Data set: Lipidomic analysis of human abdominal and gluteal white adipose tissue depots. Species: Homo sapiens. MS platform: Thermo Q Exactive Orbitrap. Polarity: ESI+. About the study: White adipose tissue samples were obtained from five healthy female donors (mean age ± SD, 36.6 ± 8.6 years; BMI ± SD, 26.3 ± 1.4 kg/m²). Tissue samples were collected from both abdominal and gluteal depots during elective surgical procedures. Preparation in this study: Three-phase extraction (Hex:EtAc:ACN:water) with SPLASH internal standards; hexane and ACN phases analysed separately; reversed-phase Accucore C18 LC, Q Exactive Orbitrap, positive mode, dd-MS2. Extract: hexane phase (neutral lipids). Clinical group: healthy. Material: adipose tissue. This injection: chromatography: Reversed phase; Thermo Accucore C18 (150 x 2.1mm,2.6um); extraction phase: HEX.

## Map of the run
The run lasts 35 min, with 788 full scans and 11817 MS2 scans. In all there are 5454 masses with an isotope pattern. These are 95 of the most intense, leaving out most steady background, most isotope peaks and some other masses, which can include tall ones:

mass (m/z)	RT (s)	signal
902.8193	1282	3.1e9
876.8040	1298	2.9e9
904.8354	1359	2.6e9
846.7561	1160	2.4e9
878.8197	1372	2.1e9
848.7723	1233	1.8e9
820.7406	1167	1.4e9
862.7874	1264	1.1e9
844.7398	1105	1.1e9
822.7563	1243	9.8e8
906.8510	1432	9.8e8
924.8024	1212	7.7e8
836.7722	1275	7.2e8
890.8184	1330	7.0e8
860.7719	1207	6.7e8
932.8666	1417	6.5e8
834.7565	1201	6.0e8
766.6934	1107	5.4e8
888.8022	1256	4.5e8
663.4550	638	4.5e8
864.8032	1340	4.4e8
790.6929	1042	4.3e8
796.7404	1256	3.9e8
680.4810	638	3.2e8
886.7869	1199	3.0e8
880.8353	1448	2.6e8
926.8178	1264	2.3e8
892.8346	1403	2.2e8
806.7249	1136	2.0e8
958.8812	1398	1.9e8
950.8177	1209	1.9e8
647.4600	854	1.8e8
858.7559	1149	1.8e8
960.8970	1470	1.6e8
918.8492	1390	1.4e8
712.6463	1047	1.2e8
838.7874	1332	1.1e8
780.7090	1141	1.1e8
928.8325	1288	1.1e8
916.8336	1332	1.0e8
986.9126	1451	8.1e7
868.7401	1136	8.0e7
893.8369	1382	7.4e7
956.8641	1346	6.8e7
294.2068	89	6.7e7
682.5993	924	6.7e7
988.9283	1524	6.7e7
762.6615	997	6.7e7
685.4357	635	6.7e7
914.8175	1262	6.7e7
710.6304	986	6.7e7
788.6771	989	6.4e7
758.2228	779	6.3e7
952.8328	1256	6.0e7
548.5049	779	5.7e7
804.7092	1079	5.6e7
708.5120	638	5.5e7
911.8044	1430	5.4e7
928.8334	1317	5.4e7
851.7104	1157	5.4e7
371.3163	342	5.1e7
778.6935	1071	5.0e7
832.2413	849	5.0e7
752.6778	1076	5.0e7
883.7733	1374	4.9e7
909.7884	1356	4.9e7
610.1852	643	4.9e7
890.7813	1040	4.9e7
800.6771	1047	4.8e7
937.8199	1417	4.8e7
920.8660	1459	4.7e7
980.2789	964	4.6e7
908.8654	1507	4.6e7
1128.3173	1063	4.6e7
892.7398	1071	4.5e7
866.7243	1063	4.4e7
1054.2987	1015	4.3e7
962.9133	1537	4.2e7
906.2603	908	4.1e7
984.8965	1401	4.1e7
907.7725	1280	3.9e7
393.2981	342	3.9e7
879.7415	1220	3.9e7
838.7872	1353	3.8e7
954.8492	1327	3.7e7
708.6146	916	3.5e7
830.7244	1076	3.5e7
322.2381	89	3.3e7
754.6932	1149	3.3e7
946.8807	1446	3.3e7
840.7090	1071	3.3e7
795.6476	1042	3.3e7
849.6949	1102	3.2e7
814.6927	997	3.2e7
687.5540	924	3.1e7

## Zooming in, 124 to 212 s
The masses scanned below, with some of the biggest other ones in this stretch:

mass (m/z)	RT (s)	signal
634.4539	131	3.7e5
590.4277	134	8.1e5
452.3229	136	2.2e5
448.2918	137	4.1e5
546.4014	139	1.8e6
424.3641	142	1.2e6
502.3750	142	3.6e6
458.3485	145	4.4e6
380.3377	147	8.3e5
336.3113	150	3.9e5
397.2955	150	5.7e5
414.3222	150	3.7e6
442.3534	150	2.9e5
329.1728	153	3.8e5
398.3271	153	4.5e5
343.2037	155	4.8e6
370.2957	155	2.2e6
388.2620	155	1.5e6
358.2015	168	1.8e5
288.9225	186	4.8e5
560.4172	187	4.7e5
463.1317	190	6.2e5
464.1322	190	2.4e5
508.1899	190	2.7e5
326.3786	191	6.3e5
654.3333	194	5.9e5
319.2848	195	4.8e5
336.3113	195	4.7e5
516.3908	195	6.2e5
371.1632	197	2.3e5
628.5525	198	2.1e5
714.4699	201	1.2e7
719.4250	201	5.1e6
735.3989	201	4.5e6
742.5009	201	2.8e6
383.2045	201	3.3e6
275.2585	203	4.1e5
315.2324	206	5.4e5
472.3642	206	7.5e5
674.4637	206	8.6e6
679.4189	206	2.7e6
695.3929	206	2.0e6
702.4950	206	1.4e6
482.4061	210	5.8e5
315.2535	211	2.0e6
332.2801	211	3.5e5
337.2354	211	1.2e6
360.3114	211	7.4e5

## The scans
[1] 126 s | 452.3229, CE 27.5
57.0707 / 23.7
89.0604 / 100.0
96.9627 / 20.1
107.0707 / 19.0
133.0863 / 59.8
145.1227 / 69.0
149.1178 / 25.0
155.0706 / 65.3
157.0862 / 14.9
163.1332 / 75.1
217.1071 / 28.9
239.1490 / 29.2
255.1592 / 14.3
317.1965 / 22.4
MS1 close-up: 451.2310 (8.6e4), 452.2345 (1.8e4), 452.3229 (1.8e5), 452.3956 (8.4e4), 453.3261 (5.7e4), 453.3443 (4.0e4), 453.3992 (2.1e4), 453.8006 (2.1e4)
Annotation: Likely Bis[2-(2-butoxyethoxy)ethyl] hexandioate, CCCCOCCOCCOC(=O)CCCCC(=O)OCCOCCOCCCC (C22H42O8, [M+NH4]+).
Ranked candidates for C22H42O8 [M+NH4]+: Bis[2-(2-butoxyethoxy)ethyl] hexandioate, CCCCOCCOCCOC(=O)CCCCC(=O)OCCOCCOCCCC (72%); something else (28%)
Annotated peaks: m/z 57.0707 C4H9+; m/z 89.0604 C4H9O2+; m/z 107.0707 C4H11O3+; m/z 133.0863 C6H13O3+; m/z 145.1227 C8H17O2+; m/z 155.0706 C8H11O3+; m/z 157.0862 C8H13O3+; m/z 163.1332 C8H19O3+

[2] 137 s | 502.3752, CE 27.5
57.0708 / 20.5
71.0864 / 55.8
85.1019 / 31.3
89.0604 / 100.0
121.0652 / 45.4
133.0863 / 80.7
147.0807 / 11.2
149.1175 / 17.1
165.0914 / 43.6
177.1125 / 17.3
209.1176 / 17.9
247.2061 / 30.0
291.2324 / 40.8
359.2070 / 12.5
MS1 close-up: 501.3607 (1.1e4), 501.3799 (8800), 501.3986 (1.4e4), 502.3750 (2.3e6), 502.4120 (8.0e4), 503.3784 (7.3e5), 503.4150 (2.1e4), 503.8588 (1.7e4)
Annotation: Composition C27H52NO7+; not identified further. Class: Benzene and substituted derivatives.
Annotated peaks: m/z 57.0708 C4H9+; m/z 71.0864 C5H11+; m/z 85.1019 C6H13+; m/z 121.0652 C8H9O+; m/z 147.0807 C10H11O+; m/z 165.0914 C10H13O2+; m/z 209.1176 C12H17O3+; m/z 247.2061 C17H27O+; m/z 359.2070 C18H31O7+

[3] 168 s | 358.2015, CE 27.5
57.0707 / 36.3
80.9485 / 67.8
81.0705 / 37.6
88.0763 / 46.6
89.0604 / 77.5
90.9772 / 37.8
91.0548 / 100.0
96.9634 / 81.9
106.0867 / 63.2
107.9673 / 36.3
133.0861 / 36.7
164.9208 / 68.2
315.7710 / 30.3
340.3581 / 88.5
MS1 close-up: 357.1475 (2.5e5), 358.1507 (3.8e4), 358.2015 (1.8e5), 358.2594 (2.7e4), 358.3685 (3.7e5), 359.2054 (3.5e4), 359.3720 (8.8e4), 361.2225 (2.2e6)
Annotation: Best ion formula, uncertain: C21H28NO4+. The spectrum may be mixed.

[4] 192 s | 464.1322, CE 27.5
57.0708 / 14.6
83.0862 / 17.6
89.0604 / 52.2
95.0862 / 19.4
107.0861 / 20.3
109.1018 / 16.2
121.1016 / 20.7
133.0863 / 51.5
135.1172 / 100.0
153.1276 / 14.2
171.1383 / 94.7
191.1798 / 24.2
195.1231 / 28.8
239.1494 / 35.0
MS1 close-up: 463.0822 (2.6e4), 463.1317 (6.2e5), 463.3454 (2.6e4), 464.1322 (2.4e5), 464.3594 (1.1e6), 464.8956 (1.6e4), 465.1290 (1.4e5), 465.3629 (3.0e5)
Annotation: Best ion formula, uncertain: C23H22F3N2O3S+. What was isolated is the M+1 isotope of that ion. The spectrum may be mixed.

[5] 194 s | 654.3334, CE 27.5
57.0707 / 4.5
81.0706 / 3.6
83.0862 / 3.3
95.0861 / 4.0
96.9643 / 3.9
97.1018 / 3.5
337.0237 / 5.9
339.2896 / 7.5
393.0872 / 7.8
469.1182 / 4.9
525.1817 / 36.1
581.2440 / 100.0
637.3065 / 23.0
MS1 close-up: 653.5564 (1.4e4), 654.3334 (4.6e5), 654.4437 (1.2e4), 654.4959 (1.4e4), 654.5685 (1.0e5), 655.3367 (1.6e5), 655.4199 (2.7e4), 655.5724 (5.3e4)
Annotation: Best ion formula, uncertain: C33H54NO8P2+.
Ranked candidates for C33H50O8P2 [M+NH4]+: CC(C)(C)c1ccc(OP2(=O)OCC3(CO2)COP(=O)(Oc2ccc(C(C)(C)C)cc2C(C)(C)C)OC3)c(C(C)(C)C)c1 (28%); something else (72%)
Annotated peaks: m/z 57.0707 C4H9+; m/z 95.0861 C7H11+; m/z 393.0872 C15H23O8P2+; m/z 469.1182 C21H27O8P2+; m/z 525.1817 C25H35O8P2+; m/z 581.2440 C29H43O8P2+; m/z 637.3065 C33H51O8P2+

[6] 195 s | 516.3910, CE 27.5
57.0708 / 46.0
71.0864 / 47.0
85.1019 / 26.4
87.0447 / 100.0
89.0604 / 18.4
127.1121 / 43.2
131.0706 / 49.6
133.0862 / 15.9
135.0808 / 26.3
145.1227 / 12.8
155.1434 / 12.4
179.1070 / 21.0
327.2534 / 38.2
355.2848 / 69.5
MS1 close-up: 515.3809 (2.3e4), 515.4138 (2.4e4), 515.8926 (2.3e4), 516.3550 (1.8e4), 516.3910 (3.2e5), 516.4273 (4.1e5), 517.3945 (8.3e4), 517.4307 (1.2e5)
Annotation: Best ion formula, uncertain: C28H54NO7+. The call may need more than this one scan. The spectrum may be mixed.
Ranked candidates for C28H50O7 [M+NH4]+: CCOCCOCCOCCOCCOCCOCCOc1ccc(C(C)(C)CC(C)(C)C)cc1 (in silico) (12%); something else (88%)
Annotated peaks: m/z 57.0708 C4H9+; m/z 71.0864 C5H11+; m/z 85.1019 C6H13+; m/z 87.0447 C4H7O2+; m/z 127.1121 C8H15O+; m/z 131.0706 C6H11O3+; m/z 135.0808 C9H11O+; m/z 145.1227 C8H17O2+; m/z 155.1434 C10H19O+; m/z 179.1070 C11H15O2+; m/z 327.2534 C19H35O4+; m/z 355.2848 C21H39O4+

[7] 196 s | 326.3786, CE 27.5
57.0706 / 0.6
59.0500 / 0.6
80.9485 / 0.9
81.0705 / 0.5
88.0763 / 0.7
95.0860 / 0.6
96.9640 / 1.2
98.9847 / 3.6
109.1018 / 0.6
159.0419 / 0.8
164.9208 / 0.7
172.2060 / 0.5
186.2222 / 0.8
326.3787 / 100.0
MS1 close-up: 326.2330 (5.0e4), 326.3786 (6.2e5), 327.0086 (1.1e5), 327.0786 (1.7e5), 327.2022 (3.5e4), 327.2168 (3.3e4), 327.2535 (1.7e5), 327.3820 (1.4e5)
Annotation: Best ion formula, uncertain: C22H48N+.

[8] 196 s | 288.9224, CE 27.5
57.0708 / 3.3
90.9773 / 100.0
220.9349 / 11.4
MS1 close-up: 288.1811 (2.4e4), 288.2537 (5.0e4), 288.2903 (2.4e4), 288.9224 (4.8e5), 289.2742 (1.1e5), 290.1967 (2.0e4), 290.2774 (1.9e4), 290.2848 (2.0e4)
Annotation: Likely inorganic or metal-containing ion.

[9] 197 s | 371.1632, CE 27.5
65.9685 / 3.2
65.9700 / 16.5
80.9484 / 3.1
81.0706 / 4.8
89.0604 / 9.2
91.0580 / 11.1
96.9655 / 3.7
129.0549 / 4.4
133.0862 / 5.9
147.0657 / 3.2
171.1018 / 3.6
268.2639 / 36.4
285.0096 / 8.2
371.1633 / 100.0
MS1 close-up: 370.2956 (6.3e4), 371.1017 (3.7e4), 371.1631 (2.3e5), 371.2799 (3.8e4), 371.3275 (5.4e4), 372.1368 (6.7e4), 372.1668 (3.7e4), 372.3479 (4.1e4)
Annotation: Small ions: 133.0862 C6H13O3+, 89.0604 C4H9O2+, 81.0706 C6H9+. Possible markers: 133.0862 (polyethylene glycol unit), 89.0604 (polyethylene glycol unit).

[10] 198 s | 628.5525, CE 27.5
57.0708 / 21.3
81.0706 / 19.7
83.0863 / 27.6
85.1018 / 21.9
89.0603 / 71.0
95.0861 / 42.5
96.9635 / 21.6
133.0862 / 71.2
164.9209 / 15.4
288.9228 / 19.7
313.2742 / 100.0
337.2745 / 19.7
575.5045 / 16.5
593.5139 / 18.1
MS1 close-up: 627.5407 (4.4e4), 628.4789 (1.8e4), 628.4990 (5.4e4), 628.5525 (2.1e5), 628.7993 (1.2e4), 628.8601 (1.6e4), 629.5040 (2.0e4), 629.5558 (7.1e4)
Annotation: Best ion formula, uncertain: C37H74NO6+.
Annotated peaks: m/z 57.0708 C4H9+; m/z 81.0706 C6H9+; m/z 83.0863 C6H11+; m/z 85.1018 C6H13+; m/z 95.0861 C7H11+; m/z 313.2742 C19H37O3+; m/z 337.2745 C21H37O3+; m/z 575.5045 C37H67O4+

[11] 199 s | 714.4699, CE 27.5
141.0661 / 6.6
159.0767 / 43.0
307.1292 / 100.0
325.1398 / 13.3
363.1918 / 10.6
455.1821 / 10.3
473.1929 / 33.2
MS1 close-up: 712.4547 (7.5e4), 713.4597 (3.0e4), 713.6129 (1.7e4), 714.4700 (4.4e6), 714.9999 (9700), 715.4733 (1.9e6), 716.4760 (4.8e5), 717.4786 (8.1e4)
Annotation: Likely Antioxidant 697, CC(C)(C)c1cc(CCC(=O)OCCNC(=O)C(=O)NCCOC(=O)CCc2cc(C(C)(C)C)c(O)c(C(C)(C)C)c2)cc(C(C)(C)C)c1O (C40H60N2O8, [M+NH4]+). Class: Carboxylic acids and derivatives.
Ranked candidates for C40H60N2O8 [M+NH4]+: Antioxidant 697, CC(C)(C)c1cc(CCC(=O)OCCNC(=O)C(=O)NCCOC(=O)CCc2cc(C(C)(C)C)c(O)c(C(C)(C)C)c2)cc(C(C)(C)C)c1O (84%); something else (16%)
Annotated peaks: m/z 141.0661 C6H9N2O2+; m/z 159.0767 C6H11N2O3+; m/z 307.1292 C15H19N2O5+; m/z 325.1398 C15H21N2O6+; m/z 363.1918 C19H27N2O5+; m/z 473.1929 C24H29N2O8+

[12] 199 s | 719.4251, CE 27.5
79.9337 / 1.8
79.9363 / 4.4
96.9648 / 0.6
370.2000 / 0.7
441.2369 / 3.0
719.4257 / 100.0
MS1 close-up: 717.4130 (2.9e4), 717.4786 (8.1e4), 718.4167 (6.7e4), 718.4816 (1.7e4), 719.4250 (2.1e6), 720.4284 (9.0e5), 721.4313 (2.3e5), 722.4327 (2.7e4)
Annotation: Elutes with scan 11, and the two masses fit one molecule, C40H60N2O8, as [M+NH4]+ there and [M+Na]+ here. So this ion is probably C40H60N2NaO8+.

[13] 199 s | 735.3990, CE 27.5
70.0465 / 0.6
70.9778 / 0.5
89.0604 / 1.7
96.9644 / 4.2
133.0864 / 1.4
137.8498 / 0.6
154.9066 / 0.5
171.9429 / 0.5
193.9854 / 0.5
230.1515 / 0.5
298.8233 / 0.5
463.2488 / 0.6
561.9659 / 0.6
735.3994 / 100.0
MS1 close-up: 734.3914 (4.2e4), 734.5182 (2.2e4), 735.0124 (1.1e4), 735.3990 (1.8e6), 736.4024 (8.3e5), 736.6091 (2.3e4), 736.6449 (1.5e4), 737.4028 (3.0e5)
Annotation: Comes out with scan 11, and together they fit one molecule, C40H60N2O8, as [M+NH4]+ there and [M+K]+ here. That would make the ion C40H60KN2O8+.

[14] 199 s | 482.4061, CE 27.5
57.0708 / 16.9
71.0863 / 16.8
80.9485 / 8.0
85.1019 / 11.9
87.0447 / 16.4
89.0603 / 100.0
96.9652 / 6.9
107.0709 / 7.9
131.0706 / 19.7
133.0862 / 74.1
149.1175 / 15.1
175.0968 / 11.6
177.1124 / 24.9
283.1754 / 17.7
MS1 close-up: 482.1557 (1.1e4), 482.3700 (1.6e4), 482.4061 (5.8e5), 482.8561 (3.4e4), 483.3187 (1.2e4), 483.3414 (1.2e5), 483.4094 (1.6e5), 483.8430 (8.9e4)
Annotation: Likely formula C25H52O7 ([M+NH4]+, ion C25H56NO7+).
Ranked candidates for C25H52O7 [M+NH4]+: CCCCCCCCCCCCCOCCOCCOCCOCCOCCOCCO (14%); CCCCCCCCCCCC(C)OCCOCCOCCOCCOCCOCCO (in silico) (8%); something else (78%)
Annotated peaks: m/z 57.0708 C4H9+; m/z 71.0863 C5H11+; m/z 85.1019 C6H13+; m/z 87.0447 C4H7O2+; m/z 107.0709 C4H11O3+; m/z 131.0706 C6H11O3+; m/z 175.0968 C8H15O4+

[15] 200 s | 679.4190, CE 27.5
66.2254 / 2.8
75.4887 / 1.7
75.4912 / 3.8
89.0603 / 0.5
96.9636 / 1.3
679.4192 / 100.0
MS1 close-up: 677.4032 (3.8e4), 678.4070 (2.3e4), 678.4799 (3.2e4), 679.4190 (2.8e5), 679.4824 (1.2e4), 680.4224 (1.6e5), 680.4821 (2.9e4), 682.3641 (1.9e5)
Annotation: Composition C39H60NaO8+; not identified further. Another ion of the same compound would help confirm this.

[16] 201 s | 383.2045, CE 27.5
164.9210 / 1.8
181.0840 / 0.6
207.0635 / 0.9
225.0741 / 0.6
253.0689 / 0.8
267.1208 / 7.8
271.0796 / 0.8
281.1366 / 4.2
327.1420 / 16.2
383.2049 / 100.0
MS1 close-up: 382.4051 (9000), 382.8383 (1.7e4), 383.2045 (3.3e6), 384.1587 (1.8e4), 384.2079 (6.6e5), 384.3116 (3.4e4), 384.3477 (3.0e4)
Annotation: Likely Tributyl citrate, CCCCOC(=O)CC(O)(CC(=O)OCCCC)C(=O)OCCCC (C18H32O7, [M+Na]+).
Ranked candidates for C18H32O7 [M+Na]+: Tributyl citrate, CCCCOC(=O)CC(O)(CC(=O)OCCCC)C(=O)OCCCC (88%); tris(2-methylpropyl) 2-hydroxypropane-1,2,3-tricarboxylate, CC(C)COC(=O)CC(O)(CC(=O)OCC(C)C)C(=O)OCC(C)C (6%); something else (6%)
Annotated peaks: m/z 207.0635 C9H12NaO4+; m/z 253.0689 C10H14NaO6+; m/z 267.1208 C12H20NaO5+; m/z 271.0796 C10H16NaO7+; m/z 281.1366 C13H22NaO5+; m/z 327.1420 C14H24NaO7+; m/z 383.2049 C18H32NaO7+ precursor

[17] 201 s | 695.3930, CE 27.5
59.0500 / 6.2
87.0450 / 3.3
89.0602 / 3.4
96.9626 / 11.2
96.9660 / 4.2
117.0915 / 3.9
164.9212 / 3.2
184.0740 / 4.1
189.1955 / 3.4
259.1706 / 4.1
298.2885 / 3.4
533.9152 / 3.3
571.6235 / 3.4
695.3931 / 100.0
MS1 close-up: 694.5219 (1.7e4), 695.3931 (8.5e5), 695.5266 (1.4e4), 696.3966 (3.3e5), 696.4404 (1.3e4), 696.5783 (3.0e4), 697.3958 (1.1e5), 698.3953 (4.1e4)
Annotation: Elutes with scan 15, and together they fit one molecule, C39H60O8, as [M+Na]+ there and [M+K]+ here. From this scan alone: Small ions: 117.0915 C6H13O2+, 89.0602 C4H9O2+, 87.0450 C4H7O2+, 59.0500 C3H7O+. Possible markers: 89.0602 (polyethylene glycol unit).

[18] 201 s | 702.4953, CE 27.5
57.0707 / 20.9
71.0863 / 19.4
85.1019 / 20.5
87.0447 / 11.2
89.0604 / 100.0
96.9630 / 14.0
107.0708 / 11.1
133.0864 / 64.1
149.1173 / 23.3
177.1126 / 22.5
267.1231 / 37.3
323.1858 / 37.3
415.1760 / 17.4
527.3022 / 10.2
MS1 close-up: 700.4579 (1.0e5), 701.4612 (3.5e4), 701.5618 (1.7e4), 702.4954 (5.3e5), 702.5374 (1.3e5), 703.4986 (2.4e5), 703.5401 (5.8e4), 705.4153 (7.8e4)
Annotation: Small ions: 133.0864 C6H13O3+, 107.0708 C4H11O3+, 89.0604 C4H9O2+, 87.0447 C4H7O2+, 85.1019 C6H13+, 71.0863 C5H11+, 57.0707 C4H9+. Possible markers: 133.0864 (polyethylene glycol unit), 89.0604 (polyethylene glycol unit).

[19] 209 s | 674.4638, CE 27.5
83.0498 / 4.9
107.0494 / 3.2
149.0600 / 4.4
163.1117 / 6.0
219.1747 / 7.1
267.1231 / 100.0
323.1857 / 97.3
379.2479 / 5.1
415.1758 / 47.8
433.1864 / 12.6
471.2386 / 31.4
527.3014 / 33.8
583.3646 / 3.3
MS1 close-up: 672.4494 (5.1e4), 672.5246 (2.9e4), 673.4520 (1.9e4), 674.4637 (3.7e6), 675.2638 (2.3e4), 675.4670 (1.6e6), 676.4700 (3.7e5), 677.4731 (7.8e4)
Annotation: Appears at about the same time as scan 15, and the two masses fit one molecule, C39H60O8, as [M+Na]+ there and [M+NH4]+ here. Likely CC(C)(C)c1cc(CCC(=O)OCC(CO)(CO)COC(=O)CCc2cc(C(C)(C)C)c(O)c(C(C)(C)C)c2)cc(C(C)(C)C)c1O (C39H60O8, [M+NH4]+). Class: Benzene and substituted derivatives.
Ranked candidates for C39H60O8 [M+NH4]+: CC(C)(C)c1cc(CCC(=O)OCC(CO)(CO)COC(=O)CCc2cc(C(C)(C)C)c(O)c(C(C)(C)C)c2)cc(C(C)(C)C)c1O (77%); something else (23%)
Annotated peaks: m/z 83.0498 C5H7O+; m/z 149.0600 C9H9O2+; m/z 163.1117 C11H15O+; m/z 219.1747 C15H23O+; m/z 267.1231 C14H19O5+; m/z 323.1857 C18H27O5+; m/z 433.1864 C23H29O8+

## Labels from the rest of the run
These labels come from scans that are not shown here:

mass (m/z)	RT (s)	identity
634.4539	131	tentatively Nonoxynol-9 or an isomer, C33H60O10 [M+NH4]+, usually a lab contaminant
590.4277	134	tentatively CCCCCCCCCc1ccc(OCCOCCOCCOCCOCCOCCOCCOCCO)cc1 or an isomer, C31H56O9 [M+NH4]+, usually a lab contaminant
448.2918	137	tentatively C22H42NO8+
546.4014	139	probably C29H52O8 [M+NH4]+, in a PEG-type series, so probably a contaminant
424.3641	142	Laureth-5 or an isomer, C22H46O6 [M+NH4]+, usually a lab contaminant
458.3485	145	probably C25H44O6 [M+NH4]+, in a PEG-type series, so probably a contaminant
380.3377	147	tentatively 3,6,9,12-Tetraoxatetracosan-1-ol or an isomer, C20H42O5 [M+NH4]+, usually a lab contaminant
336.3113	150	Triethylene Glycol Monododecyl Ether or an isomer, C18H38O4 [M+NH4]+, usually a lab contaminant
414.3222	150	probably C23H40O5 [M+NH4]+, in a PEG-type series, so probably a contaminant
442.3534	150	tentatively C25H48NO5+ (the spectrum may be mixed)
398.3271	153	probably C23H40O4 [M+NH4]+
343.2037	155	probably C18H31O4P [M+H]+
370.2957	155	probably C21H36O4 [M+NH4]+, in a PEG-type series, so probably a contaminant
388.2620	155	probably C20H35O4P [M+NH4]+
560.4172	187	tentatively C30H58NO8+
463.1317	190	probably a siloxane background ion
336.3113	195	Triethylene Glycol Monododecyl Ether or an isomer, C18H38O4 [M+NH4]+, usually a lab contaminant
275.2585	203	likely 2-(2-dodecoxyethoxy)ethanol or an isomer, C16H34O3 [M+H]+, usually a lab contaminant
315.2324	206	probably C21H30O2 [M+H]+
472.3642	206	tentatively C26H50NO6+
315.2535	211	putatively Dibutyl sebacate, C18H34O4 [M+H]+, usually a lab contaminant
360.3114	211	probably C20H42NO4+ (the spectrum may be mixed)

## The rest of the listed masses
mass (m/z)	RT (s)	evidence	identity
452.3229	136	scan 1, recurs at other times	likely Bis[2-(2-butoxyethoxy)ethyl] hexandioate, C22H42O8 [M+NH4]+, usually a lab contaminant (perhaps background, or a peak's tail)
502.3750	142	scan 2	C27H52NO7+, in a PEG-type series, so probably a contaminant
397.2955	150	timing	probably [M+H]+ of the molecule that gives 414.3222 (C23H40O5), in a PEG-type series, so probably a contaminant
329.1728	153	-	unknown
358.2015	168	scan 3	tentatively C21H28NO4+ (the spectrum may be mixed)
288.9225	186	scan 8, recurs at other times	probably an inorganic or metal-containing ion (perhaps background, or a peak's tail)
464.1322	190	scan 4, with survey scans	probably an isotope peak of 463.1317
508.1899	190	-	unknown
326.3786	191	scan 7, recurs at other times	tentatively C22H48N+ (perhaps background, or a peak's tail)
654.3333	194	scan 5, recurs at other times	tentatively C33H54NO8P2+ (perhaps background, or a peak's tail)
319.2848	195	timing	probably [M+H]+ of the molecule that gives 336.3113 (Triethylene Glycol Monododecyl Ether or an isomer), usually a lab contaminant
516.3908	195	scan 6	tentatively C28H54NO7+ (the spectrum may be mixed)
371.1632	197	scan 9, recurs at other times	unknown (perhaps background, or a peak's tail)
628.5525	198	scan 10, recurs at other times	tentatively C37H74NO6+ (perhaps background, or a peak's tail)
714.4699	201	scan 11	likely Antioxidant 697, C40H60N2O8 [M+NH4]+, usually a lab contaminant
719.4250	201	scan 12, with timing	probably [M+Na]+ of the molecule that gives 714.4699 (likely Antioxidant 697), usually a lab contaminant
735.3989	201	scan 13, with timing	probably [M+K]+ of the molecule that gives 714.4699 (likely Antioxidant 697), usually a lab contaminant
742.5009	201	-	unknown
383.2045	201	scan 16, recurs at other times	likely Tributyl citrate, C18H32O7 [M+Na]+, usually a lab contaminant (perhaps background, or a peak's tail)
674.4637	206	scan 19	likely CC(C)(C)c1cc(CCC(=O)OCC(CO)(CO)COC(=O)CCc2cc(C(C)(C)C)c(O)c(C(C)(C)C)c2)cc(C(C)(C)C)c1O, C39H60O8 [M+NH4]+, usually a lab contaminant
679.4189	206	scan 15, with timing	probably [M+Na]+ of the molecule that gives 674.4637 (C39H60O8), usually a lab contaminant
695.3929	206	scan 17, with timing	probably [M+K]+ of the molecule that gives 674.4637 (C39H60O8), usually a lab contaminant
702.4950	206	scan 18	unknown
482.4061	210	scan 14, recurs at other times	probably C25H52O7 [M+NH4]+ (perhaps background, or a peak's tail)
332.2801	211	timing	probably [M+NH4]+ of the molecule that gives 315.2535 (putatively Dibutyl sebacate), usually a lab contaminant
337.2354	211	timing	probably [M+Na]+ of the molecule that gives 315.2535 (putatively Dibutyl sebacate), usually a lab contaminant

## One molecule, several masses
- At 150 s, 2 masses probably come from one molecule, C23H40O5, in a PEG-type series, so probably a contaminant: 414.3222 [M+NH4]+ and 397.2955 [M+H]+.
- At 195 s, 2 masses probably come from one molecule, Triethylene Glycol Monododecyl Ether or an isomer (C18H38O4), usually a lab contaminant: 336.3113 [M+NH4]+ and 319.2848 [M+H]+.
- At 201 s, 3 masses probably come from one molecule, likely Antioxidant 697 (C40H60N2O8), usually a lab contaminant: 714.4699 [M+NH4]+, 719.4250 [M+Na]+ and 735.3989 [M+K]+.
- At 206 s, 3 masses probably come from one molecule, likely CC(C)(C)c1cc(CCC(=O)OCC(CO)(CO)COC(=O)CCc2cc(C(C)(C)C)c(O)c(C(C)(C)C)c2)cc(C(C)(C)C)c1O (C39H60O8), usually a lab contaminant: 674.4637 [M+NH4]+, 679.4189 [M+Na]+ and 695.3929 [M+K]+.
- At 211 s, 3 masses probably come from one molecule, putatively Dibutyl sebacate (C18H34O4), usually a lab contaminant: 315.2535 [M+H]+, 337.2354 [M+Na]+ and 332.2801 [M+NH4]+.